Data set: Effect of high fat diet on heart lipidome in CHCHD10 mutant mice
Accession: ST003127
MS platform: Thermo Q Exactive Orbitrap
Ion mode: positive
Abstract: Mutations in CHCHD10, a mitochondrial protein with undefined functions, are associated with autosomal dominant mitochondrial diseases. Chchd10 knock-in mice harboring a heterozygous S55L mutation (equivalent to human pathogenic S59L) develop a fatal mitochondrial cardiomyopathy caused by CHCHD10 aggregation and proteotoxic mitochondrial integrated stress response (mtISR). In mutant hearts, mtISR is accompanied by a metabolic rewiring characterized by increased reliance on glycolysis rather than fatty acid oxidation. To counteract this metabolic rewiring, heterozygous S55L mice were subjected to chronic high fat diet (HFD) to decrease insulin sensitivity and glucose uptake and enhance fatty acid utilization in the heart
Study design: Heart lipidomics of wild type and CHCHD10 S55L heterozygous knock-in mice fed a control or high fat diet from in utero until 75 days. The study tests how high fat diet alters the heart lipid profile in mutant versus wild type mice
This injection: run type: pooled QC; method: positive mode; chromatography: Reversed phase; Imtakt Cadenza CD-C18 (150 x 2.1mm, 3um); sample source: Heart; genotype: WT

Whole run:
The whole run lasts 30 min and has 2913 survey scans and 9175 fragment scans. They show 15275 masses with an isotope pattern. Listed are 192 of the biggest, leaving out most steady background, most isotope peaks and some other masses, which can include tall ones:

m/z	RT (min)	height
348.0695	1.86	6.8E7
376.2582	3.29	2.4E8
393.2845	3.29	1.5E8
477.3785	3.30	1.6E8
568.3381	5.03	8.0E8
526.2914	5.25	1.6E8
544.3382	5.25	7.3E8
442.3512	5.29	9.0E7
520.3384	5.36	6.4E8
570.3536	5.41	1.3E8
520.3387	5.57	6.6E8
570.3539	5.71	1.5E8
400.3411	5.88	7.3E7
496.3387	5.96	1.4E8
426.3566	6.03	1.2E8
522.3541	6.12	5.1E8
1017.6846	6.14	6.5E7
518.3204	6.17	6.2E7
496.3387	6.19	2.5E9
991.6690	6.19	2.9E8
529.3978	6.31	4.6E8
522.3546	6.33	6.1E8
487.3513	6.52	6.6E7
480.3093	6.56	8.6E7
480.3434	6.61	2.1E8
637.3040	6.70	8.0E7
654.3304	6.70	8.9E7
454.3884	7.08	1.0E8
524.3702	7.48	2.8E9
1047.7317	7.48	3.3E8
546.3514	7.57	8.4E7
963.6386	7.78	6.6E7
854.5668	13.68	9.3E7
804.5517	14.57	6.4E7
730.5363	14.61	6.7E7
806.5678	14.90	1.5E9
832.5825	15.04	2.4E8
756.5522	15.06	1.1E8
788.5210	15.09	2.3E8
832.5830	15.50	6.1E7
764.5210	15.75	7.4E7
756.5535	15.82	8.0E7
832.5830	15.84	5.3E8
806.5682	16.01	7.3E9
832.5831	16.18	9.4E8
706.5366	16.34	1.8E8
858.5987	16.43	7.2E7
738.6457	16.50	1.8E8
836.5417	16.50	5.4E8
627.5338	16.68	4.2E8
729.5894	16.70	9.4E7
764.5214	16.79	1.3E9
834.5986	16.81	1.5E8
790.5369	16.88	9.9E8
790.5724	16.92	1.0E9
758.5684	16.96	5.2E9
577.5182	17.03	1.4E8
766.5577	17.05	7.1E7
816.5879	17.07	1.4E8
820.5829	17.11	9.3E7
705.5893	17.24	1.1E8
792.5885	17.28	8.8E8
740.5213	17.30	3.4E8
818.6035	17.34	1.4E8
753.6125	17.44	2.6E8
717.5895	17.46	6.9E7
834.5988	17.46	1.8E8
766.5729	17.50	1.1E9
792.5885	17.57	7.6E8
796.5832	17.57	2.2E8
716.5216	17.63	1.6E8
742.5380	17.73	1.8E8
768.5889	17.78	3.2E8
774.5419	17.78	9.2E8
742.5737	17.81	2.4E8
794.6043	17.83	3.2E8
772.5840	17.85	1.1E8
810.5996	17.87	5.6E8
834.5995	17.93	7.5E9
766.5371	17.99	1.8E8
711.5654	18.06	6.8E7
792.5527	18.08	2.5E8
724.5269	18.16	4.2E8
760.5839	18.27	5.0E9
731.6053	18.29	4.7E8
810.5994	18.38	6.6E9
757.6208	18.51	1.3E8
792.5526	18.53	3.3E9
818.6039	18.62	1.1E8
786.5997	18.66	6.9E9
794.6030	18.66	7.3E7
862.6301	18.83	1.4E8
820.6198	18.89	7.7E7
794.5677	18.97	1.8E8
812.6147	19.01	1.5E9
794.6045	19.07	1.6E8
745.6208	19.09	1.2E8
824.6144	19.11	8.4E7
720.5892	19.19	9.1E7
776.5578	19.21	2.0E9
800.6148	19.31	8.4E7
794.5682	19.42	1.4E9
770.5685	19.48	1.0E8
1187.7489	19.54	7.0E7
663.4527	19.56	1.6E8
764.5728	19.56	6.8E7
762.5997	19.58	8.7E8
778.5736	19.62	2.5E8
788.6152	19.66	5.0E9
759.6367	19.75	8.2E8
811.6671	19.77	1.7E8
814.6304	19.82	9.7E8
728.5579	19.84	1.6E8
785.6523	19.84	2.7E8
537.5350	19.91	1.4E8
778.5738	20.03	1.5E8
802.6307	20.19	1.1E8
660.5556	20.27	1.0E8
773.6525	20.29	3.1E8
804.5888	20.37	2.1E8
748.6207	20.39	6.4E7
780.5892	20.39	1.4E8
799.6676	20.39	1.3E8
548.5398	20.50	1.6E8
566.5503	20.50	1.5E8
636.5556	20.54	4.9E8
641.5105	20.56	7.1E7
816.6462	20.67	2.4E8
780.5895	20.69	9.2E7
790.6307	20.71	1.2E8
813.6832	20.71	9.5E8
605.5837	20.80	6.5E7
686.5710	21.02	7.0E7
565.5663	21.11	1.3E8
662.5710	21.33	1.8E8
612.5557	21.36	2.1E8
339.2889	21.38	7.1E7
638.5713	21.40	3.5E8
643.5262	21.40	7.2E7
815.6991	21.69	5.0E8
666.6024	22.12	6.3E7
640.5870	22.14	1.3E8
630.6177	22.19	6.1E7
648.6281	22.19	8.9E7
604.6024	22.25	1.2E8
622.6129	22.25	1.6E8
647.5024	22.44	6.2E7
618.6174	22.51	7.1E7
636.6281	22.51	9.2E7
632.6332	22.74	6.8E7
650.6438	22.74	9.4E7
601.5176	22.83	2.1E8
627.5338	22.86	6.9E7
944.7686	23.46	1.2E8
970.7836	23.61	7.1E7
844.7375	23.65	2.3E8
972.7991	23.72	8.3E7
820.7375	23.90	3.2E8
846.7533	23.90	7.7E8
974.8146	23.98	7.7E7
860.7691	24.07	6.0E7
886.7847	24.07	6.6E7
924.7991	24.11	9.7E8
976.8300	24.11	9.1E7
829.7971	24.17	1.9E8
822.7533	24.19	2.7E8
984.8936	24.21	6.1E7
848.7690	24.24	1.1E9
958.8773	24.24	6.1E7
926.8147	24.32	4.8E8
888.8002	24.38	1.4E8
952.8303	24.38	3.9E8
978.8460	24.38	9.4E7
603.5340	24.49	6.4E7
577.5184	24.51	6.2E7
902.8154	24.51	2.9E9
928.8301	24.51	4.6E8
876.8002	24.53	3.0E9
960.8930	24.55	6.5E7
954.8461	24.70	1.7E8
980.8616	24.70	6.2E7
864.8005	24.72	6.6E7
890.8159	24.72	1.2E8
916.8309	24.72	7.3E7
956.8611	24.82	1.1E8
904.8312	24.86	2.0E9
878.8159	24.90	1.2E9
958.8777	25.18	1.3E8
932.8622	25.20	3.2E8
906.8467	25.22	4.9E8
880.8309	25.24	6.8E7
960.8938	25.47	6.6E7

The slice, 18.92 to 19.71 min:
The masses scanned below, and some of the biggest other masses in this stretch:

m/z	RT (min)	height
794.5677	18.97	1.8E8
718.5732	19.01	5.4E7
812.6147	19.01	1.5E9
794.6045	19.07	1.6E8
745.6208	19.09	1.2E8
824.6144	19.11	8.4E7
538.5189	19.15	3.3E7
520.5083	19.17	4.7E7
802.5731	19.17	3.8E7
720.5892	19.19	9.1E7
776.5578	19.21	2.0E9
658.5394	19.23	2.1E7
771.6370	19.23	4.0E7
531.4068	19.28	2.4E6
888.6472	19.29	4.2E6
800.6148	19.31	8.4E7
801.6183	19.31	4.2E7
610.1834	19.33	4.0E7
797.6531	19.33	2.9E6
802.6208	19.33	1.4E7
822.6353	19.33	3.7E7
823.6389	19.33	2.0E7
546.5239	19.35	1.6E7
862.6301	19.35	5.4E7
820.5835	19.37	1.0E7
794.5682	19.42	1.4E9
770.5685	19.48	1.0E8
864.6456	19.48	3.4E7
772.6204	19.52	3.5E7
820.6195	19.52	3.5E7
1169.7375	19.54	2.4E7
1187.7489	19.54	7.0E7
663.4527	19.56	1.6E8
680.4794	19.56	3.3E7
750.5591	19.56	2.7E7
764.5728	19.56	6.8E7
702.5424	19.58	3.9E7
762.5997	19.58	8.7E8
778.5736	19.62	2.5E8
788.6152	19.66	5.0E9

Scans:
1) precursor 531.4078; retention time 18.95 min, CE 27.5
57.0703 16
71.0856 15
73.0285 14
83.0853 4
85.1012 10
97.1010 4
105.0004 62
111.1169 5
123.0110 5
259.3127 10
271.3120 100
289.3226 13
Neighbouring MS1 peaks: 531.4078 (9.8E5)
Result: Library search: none. No formula scored well. By mass alone: 85.1012 C6H13+, 73.0285 C3H5O2+, 71.0856 C5H11+, 57.0703 C4H9+.

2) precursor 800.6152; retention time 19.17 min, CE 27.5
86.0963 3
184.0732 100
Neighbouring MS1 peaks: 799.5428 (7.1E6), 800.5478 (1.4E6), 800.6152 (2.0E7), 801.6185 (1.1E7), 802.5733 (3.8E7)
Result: Tentative composition C45H87NO8P+. Estimated probability 0.87. Likely class: Glycerophospholipids.

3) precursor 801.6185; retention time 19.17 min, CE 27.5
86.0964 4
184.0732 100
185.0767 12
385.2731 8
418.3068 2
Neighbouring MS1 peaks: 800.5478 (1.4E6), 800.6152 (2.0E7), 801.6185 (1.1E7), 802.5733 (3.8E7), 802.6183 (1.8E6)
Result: Tentative composition C45H87NO8P+.

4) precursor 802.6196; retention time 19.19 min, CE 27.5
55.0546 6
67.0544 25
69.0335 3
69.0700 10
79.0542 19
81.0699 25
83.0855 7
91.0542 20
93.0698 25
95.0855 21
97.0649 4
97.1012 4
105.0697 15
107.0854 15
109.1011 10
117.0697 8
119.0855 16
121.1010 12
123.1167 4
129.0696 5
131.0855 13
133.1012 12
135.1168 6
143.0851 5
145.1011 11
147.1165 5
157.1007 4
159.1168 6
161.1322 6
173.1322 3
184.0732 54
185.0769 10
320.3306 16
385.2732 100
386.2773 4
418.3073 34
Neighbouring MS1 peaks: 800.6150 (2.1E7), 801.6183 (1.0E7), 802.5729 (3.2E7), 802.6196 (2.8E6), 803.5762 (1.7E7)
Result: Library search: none. No formula scored well. By mass alone: 161.1322 C12H17+, 159.1168 C12H15+, 147.1165 C11H15+, 145.1011 C11H13+, 143.0851 C11H11+, 135.1168 C10H15+, 133.1012 C10H13+, 131.0855 C10H11+, 121.1010 C9H13+, 119.0855 C9H11+, 117.0697 C9H9+, 109.1011 C8H13+, 107.0854 C8H11+, 105.0697 C8H9+, 95.0855 C7H11+, 93.0698 C7H9+, 91.0542 C7H7+, 83.0855 C6H11+, 81.0699 C6H9+, 79.0542 C6H7+, 69.0700 C5H9+, 67.0544 C5H7+, 55.0546 C4H7+. Often a marker: 91.0542 (benzyl or tropylium); isomers are possible. The spectrum may be mixed.

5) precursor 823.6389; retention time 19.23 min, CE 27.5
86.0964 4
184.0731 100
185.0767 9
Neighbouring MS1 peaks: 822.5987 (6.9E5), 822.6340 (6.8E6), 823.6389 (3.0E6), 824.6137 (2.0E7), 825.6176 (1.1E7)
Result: [M+H]+ of PC O-40:5, C48H88NO7P. The selected precursor is its M+1 isotope peak. Estimated probability 0.92.

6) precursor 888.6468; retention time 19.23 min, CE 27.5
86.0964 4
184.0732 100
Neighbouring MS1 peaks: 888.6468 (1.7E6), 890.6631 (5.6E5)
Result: [M+H]+ of PC 44:7, C52H90NO8P. Estimated probability 1.00.
Peak assignments: 86.0964: C5H12N+

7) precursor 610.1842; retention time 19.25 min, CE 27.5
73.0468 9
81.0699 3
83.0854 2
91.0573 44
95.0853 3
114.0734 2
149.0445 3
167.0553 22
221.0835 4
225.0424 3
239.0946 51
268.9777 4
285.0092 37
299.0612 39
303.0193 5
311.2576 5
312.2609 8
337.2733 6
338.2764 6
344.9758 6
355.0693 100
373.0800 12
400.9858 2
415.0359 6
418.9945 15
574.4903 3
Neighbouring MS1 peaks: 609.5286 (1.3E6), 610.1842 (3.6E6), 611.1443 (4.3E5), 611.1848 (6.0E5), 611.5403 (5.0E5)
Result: Likely siloxane background ion. Estimated probability 0.95.

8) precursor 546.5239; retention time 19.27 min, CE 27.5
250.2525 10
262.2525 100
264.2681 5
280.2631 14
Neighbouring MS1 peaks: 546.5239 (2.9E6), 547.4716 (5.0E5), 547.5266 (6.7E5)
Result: Tentatively the lipid Cer 36:2;O2 (C36H69NO3, [M+H-H2O]+). Estimated probability 0.63.
Peak assignments: 250.2525: C17H32N+ | 262.2525: C18H32N+ | 264.2681: C18H34N+ | 280.2631: C18H34NO+

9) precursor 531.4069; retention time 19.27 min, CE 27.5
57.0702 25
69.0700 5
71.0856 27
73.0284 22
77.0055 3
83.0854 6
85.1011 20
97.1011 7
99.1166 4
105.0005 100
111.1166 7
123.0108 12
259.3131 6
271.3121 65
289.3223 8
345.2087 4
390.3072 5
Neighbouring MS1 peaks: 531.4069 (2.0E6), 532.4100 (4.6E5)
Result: Likely CCCCCCCCCCCCOC(=O)CCSCCC(=O)OCCCCCCC(O)CCCCC or a close isomer (C30H58O5S, [M+H]+). Estimated probability 0.84.
Peak assignments: 57.0702: C4H9+ | 69.0700: C5H9+ | 71.0856: C5H11+ | 73.0284: C3H5O2+ | 83.0854: C6H11+ | 85.1011: C6H13+ | 97.1011: C7H13+ | 105.0005: C3H5O2S+ | 111.1166: C8H15+ | 123.0108: C3H7O3S+

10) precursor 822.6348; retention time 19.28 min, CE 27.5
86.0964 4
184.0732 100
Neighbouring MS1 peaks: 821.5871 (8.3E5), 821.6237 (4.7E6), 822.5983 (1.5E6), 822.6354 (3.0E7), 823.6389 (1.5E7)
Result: Likely formula C48H88NO7P ([M+H]+, ion C48H89NO7P+). Estimated probability 1.00. Likely class: Glycerophospholipids.

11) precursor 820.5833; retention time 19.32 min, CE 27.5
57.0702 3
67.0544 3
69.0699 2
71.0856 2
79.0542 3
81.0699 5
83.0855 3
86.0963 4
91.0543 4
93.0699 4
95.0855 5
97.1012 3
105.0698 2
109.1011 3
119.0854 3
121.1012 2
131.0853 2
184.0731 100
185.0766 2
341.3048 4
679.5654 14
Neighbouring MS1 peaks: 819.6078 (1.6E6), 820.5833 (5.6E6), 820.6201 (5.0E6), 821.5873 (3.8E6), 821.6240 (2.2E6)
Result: The ion is C47H83NO8P+. Estimated probability 0.99.
Peak assignments: 81.0699: C6H9+ | 86.0963: C5H12N+ | 95.0855: C7H11+ | 341.3048: C21H41O3+ | 679.5654: C45H75O4+

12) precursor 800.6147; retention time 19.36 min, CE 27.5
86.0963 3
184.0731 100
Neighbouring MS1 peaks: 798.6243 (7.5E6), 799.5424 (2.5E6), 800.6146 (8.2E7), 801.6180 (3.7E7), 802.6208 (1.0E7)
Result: Likely formula C45H86NO8P ([M+H]+, ion C45H87NO8P+). Estimated probability 0.98.

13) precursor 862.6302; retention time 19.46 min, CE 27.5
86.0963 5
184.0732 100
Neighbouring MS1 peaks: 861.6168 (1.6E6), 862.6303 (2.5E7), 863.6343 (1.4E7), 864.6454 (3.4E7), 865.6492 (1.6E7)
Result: Likely formula C50H88NO8P ([M+H]+, ion C50H89NO8P+). Estimated probability 0.93.
Peak assignments: 86.0963: C5H12N+

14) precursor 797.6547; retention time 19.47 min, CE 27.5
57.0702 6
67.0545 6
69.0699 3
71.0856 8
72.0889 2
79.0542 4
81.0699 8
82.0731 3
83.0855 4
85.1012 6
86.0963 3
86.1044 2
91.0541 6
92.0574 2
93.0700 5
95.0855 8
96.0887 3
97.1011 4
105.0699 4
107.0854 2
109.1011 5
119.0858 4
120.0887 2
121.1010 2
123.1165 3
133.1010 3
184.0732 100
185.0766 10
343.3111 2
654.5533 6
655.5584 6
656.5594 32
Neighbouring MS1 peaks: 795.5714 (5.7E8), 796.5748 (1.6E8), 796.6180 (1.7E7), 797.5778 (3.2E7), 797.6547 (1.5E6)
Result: Likely the lipid SM 41:3;O2 (C46H89N2O6P, [M+H]+). A better scan would help confirm this. Estimated probability 0.88. The spectrum may be mixed.
Peak assignments: 57.0702: C4H9+ | 67.0545: C5H7+ | 71.0856: C5H11+ | 81.0699: C6H9+ | 85.1012: C6H13+ | 91.0541: C7H7+ | 93.0700: C7H9+ | 95.0855: C7H11+ | 97.1011: C7H13+ | 109.1011: C8H13+ | 119.0858: C9H11+

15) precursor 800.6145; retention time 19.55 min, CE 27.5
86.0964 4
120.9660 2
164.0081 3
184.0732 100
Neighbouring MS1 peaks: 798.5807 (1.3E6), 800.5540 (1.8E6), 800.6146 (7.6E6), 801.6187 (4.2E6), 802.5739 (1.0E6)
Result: The ion is C45H87NO8P+. Estimated probability 1.00. Likely class: Glycerophospholipids.

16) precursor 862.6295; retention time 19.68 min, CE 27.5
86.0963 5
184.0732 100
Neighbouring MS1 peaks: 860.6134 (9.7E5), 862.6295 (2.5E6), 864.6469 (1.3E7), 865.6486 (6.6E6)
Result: Likely formula C50H88NO8P ([M+H]+, ion C50H89NO8P+). Estimated probability 0.93.
Peak assignments: 86.0963: C5H12N+

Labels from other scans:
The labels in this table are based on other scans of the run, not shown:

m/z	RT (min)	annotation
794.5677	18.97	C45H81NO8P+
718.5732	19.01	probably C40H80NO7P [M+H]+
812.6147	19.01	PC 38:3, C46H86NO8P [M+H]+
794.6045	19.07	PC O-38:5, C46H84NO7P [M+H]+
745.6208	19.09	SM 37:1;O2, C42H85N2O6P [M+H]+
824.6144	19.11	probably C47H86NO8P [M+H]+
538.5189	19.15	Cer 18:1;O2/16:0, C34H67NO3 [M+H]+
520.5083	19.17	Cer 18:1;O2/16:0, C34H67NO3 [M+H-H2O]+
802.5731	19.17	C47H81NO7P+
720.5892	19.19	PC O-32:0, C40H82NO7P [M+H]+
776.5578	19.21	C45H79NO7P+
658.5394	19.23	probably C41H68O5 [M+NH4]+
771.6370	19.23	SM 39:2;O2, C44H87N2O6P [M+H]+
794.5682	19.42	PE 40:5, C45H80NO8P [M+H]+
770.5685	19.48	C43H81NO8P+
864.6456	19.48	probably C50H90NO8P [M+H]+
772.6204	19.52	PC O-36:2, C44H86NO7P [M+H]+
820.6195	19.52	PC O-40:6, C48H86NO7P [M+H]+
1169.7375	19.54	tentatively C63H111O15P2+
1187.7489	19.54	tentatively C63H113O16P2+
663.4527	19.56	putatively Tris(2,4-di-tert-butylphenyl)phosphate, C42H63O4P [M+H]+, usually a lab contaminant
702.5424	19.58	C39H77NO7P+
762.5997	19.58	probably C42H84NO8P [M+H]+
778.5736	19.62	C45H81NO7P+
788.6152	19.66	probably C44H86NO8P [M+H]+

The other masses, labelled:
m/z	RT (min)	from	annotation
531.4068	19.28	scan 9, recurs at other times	likely CCCCCCCCCCCCOC(=O)CCSCCC(=O)OCCCCCCC(O)CCCCC or an isomer, C30H58O5S [M+H]+, usually a lab contaminant (perhaps background, or a peak's tail)
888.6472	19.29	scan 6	PC 44:7, C52H90NO8P [M+H]+
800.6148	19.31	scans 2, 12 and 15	probably C45H86NO8P [M+H]+
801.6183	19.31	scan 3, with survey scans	probably an isotope peak of 800.6148
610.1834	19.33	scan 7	probably a siloxane background ion
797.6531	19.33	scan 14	likely SM 41:3;O2, C46H89N2O6P [M+H]+ (the spectrum may be mixed)
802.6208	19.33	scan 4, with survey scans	probably an isotope peak of 800.6148
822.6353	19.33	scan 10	probably C48H88NO7P [M+H]+
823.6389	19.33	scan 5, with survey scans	probably an isotope peak of 822.6353
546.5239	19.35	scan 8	tentatively Cer 36:2;O2, C36H69NO3 [M+H-H2O]+
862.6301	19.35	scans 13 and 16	probably C50H88NO8P [M+H]+
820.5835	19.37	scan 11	C47H83NO8P+
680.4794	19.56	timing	probably [M+NH4]+ of the molecule that gives 663.4527 (putatively Tris(2,4-di-tert-butylphenyl)phosphate), usually a lab contaminant
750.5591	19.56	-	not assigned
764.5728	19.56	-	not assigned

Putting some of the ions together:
- At 19.56 min, 2 masses probably come from one molecule, putatively Tris(2,4-di-tert-butylphenyl)phosphate (C42H63O4P), usually a lab contaminant: 663.4527 [M+H]+ and 680.4794 [M+NH4]+.